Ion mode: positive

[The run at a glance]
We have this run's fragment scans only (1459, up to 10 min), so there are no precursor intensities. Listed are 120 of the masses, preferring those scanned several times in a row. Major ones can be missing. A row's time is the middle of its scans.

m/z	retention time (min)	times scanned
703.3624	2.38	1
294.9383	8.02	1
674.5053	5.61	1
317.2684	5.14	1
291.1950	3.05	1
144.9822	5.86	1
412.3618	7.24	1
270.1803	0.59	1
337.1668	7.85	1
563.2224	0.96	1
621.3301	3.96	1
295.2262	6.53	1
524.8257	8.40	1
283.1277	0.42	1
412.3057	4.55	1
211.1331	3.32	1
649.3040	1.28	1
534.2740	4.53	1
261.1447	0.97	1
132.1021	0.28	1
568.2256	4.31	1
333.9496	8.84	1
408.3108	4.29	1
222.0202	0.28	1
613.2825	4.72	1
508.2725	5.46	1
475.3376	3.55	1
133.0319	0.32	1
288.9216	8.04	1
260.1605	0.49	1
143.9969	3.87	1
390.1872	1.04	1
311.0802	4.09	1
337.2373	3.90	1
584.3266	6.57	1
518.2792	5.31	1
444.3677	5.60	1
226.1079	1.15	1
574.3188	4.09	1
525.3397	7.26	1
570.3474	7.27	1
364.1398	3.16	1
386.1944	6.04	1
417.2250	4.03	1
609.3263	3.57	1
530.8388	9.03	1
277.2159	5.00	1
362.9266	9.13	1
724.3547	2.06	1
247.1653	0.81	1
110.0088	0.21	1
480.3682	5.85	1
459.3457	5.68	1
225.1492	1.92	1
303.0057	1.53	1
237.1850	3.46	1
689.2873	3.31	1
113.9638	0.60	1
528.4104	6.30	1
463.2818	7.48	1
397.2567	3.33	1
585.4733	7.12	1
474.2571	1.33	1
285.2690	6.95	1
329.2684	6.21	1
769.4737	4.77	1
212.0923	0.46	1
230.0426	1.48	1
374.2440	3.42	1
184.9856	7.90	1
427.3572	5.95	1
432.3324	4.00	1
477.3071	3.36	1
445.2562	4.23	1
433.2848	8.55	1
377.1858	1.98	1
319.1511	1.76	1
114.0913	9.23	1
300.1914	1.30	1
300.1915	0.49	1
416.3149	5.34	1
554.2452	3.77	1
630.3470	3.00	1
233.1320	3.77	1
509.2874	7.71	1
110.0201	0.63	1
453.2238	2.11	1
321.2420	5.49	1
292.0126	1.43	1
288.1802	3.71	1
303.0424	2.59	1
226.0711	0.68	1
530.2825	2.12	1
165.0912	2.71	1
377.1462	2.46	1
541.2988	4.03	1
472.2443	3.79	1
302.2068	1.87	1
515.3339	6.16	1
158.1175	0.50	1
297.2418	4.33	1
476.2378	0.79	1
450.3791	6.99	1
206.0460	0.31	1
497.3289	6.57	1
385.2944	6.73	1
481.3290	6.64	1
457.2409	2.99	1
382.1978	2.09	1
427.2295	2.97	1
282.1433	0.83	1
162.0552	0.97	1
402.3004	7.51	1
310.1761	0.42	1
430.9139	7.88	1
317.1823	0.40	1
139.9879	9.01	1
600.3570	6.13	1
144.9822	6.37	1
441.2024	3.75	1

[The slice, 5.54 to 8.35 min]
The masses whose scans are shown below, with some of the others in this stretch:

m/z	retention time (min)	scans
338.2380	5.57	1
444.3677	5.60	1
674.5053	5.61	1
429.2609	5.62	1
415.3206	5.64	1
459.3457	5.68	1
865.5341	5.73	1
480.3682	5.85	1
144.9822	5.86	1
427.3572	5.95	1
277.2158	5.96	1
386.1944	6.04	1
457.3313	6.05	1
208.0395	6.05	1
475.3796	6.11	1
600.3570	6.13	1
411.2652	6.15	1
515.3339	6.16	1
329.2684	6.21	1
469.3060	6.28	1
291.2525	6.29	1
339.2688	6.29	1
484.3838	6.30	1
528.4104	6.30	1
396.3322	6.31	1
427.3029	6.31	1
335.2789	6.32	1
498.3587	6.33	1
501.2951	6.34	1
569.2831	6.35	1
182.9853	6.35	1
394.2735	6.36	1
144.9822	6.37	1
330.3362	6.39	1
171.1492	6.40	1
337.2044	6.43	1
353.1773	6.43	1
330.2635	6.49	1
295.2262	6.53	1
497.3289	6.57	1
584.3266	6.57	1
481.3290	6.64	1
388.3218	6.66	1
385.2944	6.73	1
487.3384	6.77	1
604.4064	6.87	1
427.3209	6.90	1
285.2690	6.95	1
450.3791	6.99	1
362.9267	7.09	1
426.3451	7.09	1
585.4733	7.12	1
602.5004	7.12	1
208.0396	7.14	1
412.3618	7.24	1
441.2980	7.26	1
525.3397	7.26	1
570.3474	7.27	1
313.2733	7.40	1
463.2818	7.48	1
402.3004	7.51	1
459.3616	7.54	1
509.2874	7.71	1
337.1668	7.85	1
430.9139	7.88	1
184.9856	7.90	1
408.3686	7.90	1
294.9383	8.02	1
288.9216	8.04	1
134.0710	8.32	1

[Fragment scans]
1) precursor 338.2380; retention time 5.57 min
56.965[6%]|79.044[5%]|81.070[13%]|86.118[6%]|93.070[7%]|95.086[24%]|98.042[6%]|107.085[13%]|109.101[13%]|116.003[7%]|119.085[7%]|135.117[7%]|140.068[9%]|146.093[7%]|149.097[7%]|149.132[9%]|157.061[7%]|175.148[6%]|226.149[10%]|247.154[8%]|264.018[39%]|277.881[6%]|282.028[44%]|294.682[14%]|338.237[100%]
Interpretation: Low-mass fragments fit 135.117 C10H15+, 119.085 C9H11+, 109.101 C8H13+, 107.085 C8H11+, 95.086 C7H11+, 93.070 C7H9+, 81.070 C6H9+.

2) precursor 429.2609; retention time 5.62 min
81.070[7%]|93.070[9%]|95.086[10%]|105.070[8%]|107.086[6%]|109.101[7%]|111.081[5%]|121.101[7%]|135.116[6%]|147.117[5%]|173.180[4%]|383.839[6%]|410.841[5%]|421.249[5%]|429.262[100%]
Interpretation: Tentative composition C24H38NaO5+.
Peaks:
- 81.070: C6H9+
- 93.070: C7H9+
- 95.086: C7H11+
- 105.070: C8H9+
- 107.086: C8H11+
- 109.101: C8H13+
- 111.081: C7H11O+
- 121.101: C9H13+
- 135.116: C10H15+
- 147.117: C11H15+
- 429.262: C24H38NaO5+ precursor

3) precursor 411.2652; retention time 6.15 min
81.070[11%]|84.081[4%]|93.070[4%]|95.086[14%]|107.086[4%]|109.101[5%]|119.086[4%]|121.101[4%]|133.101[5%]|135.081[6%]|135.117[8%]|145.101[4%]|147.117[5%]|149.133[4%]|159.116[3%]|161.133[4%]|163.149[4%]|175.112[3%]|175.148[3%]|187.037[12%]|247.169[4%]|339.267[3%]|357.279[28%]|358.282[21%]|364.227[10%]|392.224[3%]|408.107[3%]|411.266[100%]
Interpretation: Low-mass fragments fit 163.149 C12H19+, 161.133 C12H17+, 159.116 C12H15+, 149.133 C11H17+, 147.117 C11H15+, 145.101 C11H13+, 135.117 C10H15+, 133.101 C10H13+, 121.101 C9H13+, 119.086 C9H11+, 109.101 C8H13+, 107.086 C8H11+, 95.086 C7H11+, 93.070 C7H9+, 84.081 C5H10N+, 81.070 C6H9+.

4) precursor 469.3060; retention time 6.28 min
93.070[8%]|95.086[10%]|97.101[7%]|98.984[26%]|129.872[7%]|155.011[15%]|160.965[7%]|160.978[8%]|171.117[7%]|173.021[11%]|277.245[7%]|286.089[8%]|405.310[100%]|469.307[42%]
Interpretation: Low-mass fragments fit 171.117 C13H15+, 97.101 C7H13+, 95.086 C7H11+, 93.070 C7H9+.

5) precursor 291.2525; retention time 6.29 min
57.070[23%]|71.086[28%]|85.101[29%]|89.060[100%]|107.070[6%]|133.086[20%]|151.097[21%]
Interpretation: [M+H]+ of C16H34O4; a weak lead is 2-[2-(2-decoxyethoxy)ethoxy]ethanol, CCCCCCCCCCOCCOCCOCCO or something close to it.
Peaks:
- 57.070: C4H9+
- 71.086: C5H11+
- 85.101: C6H13+
- 107.070: C4H11O3+
- 151.097: C6H15O4+

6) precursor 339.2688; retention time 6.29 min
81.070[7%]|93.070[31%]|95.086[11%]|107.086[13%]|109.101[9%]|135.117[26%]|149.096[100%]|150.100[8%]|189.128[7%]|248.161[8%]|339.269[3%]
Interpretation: Tentative formulas, best first: C24H35O+, score 0.74. Assuming C24H35O+: assigned product ions: 189.128 C13H17O+, 149.096 C10H13O+, 135.117 C10H15+, 109.101 C8H13+, 107.086 C8H11+, 95.086 C7H11+, 93.070 C7H9+, 81.070 C6H9+.

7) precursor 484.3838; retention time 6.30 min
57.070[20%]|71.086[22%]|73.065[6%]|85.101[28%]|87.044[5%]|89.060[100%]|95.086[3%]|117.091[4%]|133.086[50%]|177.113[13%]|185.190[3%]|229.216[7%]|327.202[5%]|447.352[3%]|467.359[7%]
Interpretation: [M+NH4]+ of C24H50O8; a weak lead is CCCCCCCCCCOCCOCCOCCOCCOCCOCCOCCO or something close to it. Likely class: Organooxygen compounds.
Peaks:
- 57.070: C4H9+
- 71.086: C5H11+
- 73.065: C4H9O+
- 85.101: C6H13+
- 87.044: C4H7O2+
- 89.060: C4H9O2+
- 117.091: C6H13O2+
- 133.086: C6H13O3+
- 177.113: C8H17O4+
- 229.216: C14H29O2+
- 327.202: C14H31O8+
- 467.359: C24H51O8+ loss of NH3

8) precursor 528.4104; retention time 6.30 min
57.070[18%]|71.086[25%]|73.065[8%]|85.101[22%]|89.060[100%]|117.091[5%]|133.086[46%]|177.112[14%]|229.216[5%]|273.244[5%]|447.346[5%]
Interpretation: Likely CCCCCCCCCCOCCOCCOCCOCCOCCOCCOCCOCCO or a close isomer (C26H54O9, [M+NH4]+). Likely class: Organooxygen compounds.
Peaks:
- 57.070: C4H9+
- 71.086: C5H11+
- 73.065: C4H9O+
- 85.101: C6H13+
- 89.060: C4H9O2+
- 117.091: C6H13O2+
- 133.086: C6H13O3+
- 177.112: C8H17O4+
- 229.216: C14H29O2+
- 273.244: C16H33O3+

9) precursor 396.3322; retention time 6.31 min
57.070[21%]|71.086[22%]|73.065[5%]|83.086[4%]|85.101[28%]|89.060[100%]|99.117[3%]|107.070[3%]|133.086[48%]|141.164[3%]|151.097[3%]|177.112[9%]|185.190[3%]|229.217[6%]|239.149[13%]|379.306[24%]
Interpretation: [M+NH4]+ of C20H42O6; a weak lead is 2-[2-[2-[2-(2-decoxyethoxy)ethoxy]ethoxy]ethoxy]ethanol, CCCCCCCCCCOCCOCCOCCOCCOCCO or something close to it. Likely class: Organooxygen compounds.
Peaks:
- 57.070: C4H9+
- 71.086: C5H11+
- 73.065: C4H9O+
- 85.101: C6H13+
- 89.060: C4H9O2+
- 133.086: C6H13O3+
- 177.112: C8H17O4+
- 239.149: C10H23O6+
- 379.306: C20H43O6+ loss of NH3

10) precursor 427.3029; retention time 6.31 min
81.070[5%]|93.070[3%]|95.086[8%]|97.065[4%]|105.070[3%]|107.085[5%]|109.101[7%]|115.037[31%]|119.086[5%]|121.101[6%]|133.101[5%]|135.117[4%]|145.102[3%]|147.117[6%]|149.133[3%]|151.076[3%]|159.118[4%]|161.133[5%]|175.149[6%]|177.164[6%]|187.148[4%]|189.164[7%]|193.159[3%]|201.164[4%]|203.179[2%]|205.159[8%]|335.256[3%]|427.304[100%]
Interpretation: The ion is C22H44NaO6+. A better scan would help confirm this.
Peaks:
- 81.070: C6H9+
- 93.070: C7H9+
- 95.086: C7H11+
- 97.065: C6H9O+
- 105.070: C8H9+
- 107.085: C8H11+
- 109.101: C8H13+
- 115.037: C3H8NaO3+
- 119.086: C9H11+
- 121.101: C9H13+
- 133.101: C10H13+
- 135.117: C10H15+
- 145.102: C11H13+
- 147.117: C11H15+
- 149.133: C11H17+
- 151.076: C9H11O2+
- 159.118: C12H15+
- 161.133: C12H17+
- 175.149: C13H19+
- 177.164: C13H21+
- 187.148: C14H19+
- 189.164: C14H21+
- 193.159: C13H21O+
- 201.164: C15H21+
- 203.179: C15H23+
- 205.159: C14H21O+
- 335.256: C19H36NaO3+ loss of C3H8O3
- 427.304: C22H44NaO6+ precursor

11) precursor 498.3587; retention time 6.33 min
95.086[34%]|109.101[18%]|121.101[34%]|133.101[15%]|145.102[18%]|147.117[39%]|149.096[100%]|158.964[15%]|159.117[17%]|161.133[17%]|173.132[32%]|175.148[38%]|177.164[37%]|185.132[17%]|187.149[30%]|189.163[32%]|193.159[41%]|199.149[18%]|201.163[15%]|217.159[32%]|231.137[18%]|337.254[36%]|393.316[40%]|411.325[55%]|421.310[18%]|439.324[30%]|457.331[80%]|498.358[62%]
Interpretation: Tentative composition C31H48NO4+. This ion alone may not settle the call.
Peaks:
- 95.086: C7H11+
- 109.101: C8H13+
- 121.101: C9H13+
- 133.101: C10H13+
- 145.102: C11H13+
- 147.117: C11H15+
- 149.096: C10H13O+
- 159.117: C12H15+
- 161.133: C12H17+
- 173.132: C13H17+
- 175.148: C13H19+
- 177.164: C13H21+
- 185.132: C14H17+
- 187.149: C14H19+
- 189.163: C14H21+
- 193.159: C13H21O+
- 199.149: C15H19+
- 201.163: C15H21+
- 217.159: C15H21O+
- 231.137: C15H19O2+
- 337.254: C24H33O+
- 393.316: C28H41O+
- 411.325: C28H43O2+ loss of C3H5NO2
- 421.310: C29H41O2+ loss of C2H7NO2
- 457.331: C29H45O4+ loss of C2H3N
- 498.358: C31H48NO4+ precursor

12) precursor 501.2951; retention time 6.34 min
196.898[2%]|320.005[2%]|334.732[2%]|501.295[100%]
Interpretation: Tentative composition C24H47NaO7P+. This ion alone may not settle the call.

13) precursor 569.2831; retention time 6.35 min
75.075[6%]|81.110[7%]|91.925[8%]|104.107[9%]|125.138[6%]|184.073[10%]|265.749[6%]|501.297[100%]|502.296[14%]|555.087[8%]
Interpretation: Tentative formulas, best first: C29H42N2NaO8+, score 0.09. Low-mass fragments fit 104.107 C5H14NO+.

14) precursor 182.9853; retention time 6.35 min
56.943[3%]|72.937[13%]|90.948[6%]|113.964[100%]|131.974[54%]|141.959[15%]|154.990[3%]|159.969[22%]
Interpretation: Likely inorganic or metal-containing ion.

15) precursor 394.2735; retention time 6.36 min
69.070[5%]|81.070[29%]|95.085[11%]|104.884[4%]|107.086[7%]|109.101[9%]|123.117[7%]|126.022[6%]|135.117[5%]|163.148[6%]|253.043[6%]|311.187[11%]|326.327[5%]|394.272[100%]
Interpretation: Tentative formulas, best first: C26H36NO2+, score 0.84. The first would be C26H35NO2 as [M+H]+. Assuming C26H36NO2+: fragments: 163.148 C12H19+, 135.117 C10H15+, 123.117 C9H15+, 109.101 C8H13+, 107.086 C8H11+, 95.085 C7H11+, 81.070 C6H9+, 69.070 C5H9+.

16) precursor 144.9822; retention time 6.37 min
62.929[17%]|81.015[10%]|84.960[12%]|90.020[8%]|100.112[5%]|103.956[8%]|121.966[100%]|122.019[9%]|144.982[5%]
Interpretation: Likely inorganic or metal-containing ion.

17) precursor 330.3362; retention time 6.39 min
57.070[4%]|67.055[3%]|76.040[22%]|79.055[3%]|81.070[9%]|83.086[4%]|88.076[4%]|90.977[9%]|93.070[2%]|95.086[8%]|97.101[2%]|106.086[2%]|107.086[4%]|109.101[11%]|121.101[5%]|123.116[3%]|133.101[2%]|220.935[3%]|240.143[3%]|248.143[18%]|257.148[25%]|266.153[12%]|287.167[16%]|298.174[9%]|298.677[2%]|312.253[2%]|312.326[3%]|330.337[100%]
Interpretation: Tentative composition C20H44NO2+.

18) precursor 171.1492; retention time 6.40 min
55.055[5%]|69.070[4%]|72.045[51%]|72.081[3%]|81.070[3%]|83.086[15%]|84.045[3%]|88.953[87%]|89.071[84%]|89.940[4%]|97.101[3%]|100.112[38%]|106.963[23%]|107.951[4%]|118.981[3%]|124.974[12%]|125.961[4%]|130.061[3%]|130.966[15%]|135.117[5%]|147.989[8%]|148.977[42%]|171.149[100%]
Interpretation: Likely formula C9H18N2O ([M+H]+, ion C9H19N2O+).
Peaks:
- 55.055: C4H7+
- 69.070: C5H9+
- 72.045: C3H6NO+ loss of C6H13N
- 83.086: C6H11+ loss of C3H8N2O
- 89.071: C3H9N2O+ loss of C6H10
- 100.112: C6H14N+ loss of C3H5NO
- 171.149: C9H19N2O+ precursor
Ranked candidates for C9H18N2O [M+H]+:
- 3-Cyclohexyl-1,1-dimethylurea, CN(C)C(=O)NC1CCCCC1: 32%
- 1-Cyclohexyl-3-ethylurea, CCNC(=O)NC1CCCCC1: 4%
- other: 64%

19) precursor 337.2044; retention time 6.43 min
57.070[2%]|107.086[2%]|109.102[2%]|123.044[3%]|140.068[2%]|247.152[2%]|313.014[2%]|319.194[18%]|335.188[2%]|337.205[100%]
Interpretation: Tentative formulas, best first: C19H30ClN2O+, score 0.38; C16H33O5S+, score 0.24. Mass differences fit H2O to 319.194. Low-mass fragments fit 109.102 C8H13+, 107.086 C8H11+, 57.070 C4H9+.

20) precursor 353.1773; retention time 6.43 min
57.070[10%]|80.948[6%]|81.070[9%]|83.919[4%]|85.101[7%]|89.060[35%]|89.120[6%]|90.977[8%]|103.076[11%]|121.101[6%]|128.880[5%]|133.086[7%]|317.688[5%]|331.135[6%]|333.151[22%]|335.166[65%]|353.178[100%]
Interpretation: Tentative formulas, best first: C19H29O4S+, score 0.54. The first would be C19H28O4S as [M+H]+. Assuming C19H29O4S+: fragment formulas: 335.166 C19H27O3S+, 121.101 C9H13+, 103.076 C5H11O2+, 85.101 C6H13+, 81.070 C6H9+, 57.070 C4H9+. Mass differences fit H2O to 335.166.

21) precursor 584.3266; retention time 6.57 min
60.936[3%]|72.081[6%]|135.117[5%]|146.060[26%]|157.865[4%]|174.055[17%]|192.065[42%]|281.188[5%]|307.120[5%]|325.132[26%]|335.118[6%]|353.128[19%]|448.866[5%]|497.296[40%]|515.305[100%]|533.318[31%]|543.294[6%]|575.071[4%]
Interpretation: Tentative formulas, best first: C34H47KN3O3+, score 0.50; C30H52NO6P2+, score 0.35. The first would be C34H47N3O3 as [M+K]+. Assuming C34H47KN3O3+: fragments: 515.305 C31H44KN2O2+, 497.296 C31H42KN2O+, 353.128 C18H22KN2O3+, 335.118 C18H20KN2O2+, 325.132 C17H22KN2O2+, 307.120 C17H20KN2O+, 281.188 C15H30KO2+, 192.065 C10H10NO3+, 174.055 C10H8NO2+, 146.060 C9H8NO+, 135.117 C10H15+, 72.081 C4H10N+.

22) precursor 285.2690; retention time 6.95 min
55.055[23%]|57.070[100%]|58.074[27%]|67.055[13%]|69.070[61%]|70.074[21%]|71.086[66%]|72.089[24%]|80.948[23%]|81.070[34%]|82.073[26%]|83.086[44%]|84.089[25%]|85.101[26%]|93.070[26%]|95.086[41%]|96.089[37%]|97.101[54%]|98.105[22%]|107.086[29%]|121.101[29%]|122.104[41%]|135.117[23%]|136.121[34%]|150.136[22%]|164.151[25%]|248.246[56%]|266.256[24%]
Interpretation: Low-mass fragments fit 85.101 C6H13+, 83.086 C6H11+, 81.070 C6H9+, 71.086 C5H11+, 69.070 C5H9+, 67.055 C5H7+, 57.070 C4H9+, 55.055 C4H7+.

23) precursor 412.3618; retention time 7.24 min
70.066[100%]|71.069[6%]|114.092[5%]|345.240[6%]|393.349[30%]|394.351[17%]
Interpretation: Mass differences fit H2O to 394.351. Low-mass fragments fit 114.092 C6H12NO+, 70.066 C4H8N+.

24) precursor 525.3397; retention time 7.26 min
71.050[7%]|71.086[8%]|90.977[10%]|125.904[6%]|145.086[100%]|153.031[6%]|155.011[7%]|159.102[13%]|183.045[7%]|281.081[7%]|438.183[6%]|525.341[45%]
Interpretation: Tentative formulas, best first: C27H50NaO8+, score 0.27; C24H49N2O10+, score 0.10. Low-mass fragments fit 159.102 C8H15O3+, 71.086 C5H11+, 71.050 C4H7O+.

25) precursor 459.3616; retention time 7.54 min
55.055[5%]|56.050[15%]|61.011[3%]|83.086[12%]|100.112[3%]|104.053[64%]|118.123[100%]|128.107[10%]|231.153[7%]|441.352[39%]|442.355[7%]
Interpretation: Likely formula C25H50N2O3S ([M+H]+, ion C25H51N2O3S+). Likely class: Carboxylic acids and derivatives.
Peaks:
- 55.055: C4H7+
- 56.050: C3H6N+
- 83.086: C6H11+
- 104.053: C4H10NS+
- 118.123: C6H16NO+
- 128.107: C7H14NO+
- 231.153: C11H23N2OS+
- 441.352: C25H49N2O2S+ loss of H2O
Ranked candidates for C25H50N2O3S [M+H]+:
- CCCCCCCCCCCCCC(=O)NC(CCSC)C(=O)NC(CO)CC(C)C (in silico): 10%
- other: 90%

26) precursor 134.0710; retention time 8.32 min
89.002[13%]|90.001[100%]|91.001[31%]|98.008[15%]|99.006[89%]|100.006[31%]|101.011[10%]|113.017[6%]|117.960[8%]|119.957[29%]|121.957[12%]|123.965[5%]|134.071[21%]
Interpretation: Tentative composition C7H8N3+. This spectrum alone may not be enough to confirm it. Some main peaks are unassigned, so the spectrum may be mixed.

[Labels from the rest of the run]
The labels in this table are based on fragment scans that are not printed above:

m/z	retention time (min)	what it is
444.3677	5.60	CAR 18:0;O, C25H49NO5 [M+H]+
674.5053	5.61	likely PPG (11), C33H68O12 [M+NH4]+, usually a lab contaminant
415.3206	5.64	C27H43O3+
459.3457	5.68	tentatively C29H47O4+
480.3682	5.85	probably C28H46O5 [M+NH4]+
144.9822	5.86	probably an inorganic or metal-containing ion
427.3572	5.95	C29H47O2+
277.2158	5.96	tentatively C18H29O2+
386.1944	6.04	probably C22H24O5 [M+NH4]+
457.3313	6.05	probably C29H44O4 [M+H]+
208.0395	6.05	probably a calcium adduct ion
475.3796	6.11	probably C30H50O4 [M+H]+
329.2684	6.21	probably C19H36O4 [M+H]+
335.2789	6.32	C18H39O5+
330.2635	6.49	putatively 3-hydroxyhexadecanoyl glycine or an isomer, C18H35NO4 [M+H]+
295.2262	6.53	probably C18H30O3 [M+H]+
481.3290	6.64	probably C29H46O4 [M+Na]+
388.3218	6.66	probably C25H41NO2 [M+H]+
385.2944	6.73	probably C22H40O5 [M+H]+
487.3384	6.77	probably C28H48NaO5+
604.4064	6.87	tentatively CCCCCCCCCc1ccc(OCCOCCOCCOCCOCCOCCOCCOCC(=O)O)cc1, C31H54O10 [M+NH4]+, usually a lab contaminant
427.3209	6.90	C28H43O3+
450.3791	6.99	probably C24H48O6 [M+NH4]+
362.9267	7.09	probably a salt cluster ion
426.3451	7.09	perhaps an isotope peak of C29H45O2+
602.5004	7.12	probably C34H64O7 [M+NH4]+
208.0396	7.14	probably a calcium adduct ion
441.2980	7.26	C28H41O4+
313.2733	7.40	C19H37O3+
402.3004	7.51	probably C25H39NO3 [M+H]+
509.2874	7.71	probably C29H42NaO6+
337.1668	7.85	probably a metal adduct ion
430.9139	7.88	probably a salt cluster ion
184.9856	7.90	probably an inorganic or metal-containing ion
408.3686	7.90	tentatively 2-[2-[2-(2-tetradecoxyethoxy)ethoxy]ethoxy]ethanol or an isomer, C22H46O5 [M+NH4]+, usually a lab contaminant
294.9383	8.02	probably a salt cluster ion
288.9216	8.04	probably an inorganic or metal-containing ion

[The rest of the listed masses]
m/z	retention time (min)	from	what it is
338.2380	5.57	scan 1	no label
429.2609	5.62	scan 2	tentatively C24H38NaO5+
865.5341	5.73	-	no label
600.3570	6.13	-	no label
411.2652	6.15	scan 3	no label
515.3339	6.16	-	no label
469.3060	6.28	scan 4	no label
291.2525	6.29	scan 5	tentatively 2-[2-(2-decoxyethoxy)ethoxy]ethanol or an isomer, C16H34O4 [M+H]+, usually a lab contaminant
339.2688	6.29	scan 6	no label
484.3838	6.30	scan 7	tentatively CCCCCCCCCCOCCOCCOCCOCCOCCOCCOCCO or an isomer, C24H50O8 [M+NH4]+, usually a lab contaminant
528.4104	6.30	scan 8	likely CCCCCCCCCCOCCOCCOCCOCCOCCOCCOCCOCCO or an isomer, C26H54O9 [M+NH4]+, usually a lab contaminant
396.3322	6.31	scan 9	tentatively 2-[2-[2-[2-(2-decoxyethoxy)ethoxy]ethoxy]ethoxy]ethanol or an isomer, C20H42O6 [M+NH4]+, usually a lab contaminant
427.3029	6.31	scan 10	probably C22H44NaO6+
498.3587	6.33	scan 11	tentatively C31H48NO4+
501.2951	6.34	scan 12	tentatively C24H47NaO7P+
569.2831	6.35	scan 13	no label
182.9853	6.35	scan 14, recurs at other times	probably an inorganic or metal-containing ion (perhaps background, or a peak's tail)
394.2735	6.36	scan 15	no label
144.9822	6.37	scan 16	probably an inorganic or metal-containing ion
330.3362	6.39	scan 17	tentatively C20H44NO2+
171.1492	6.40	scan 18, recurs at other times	probably C9H18N2O [M+H]+ (perhaps background, or a peak's tail)
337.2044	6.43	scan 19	no label
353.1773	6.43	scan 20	no label
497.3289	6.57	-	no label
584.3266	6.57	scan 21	no label
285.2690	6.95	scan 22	no label
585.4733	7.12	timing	probably [M+H]+ of the molecule that gives 602.5004 (C34H64O7)
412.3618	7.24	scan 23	no label
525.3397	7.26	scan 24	no label
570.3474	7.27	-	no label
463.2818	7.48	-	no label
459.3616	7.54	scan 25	probably C25H50N2O3S [M+H]+
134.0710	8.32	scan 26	tentatively C7H8N3+ (the spectrum may be mixed)

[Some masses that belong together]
- At 7.12 min, 2 masses probably come from one molecule, C34H64O7: 602.5004 [M+NH4]+ and 585.4733 [M+H]+.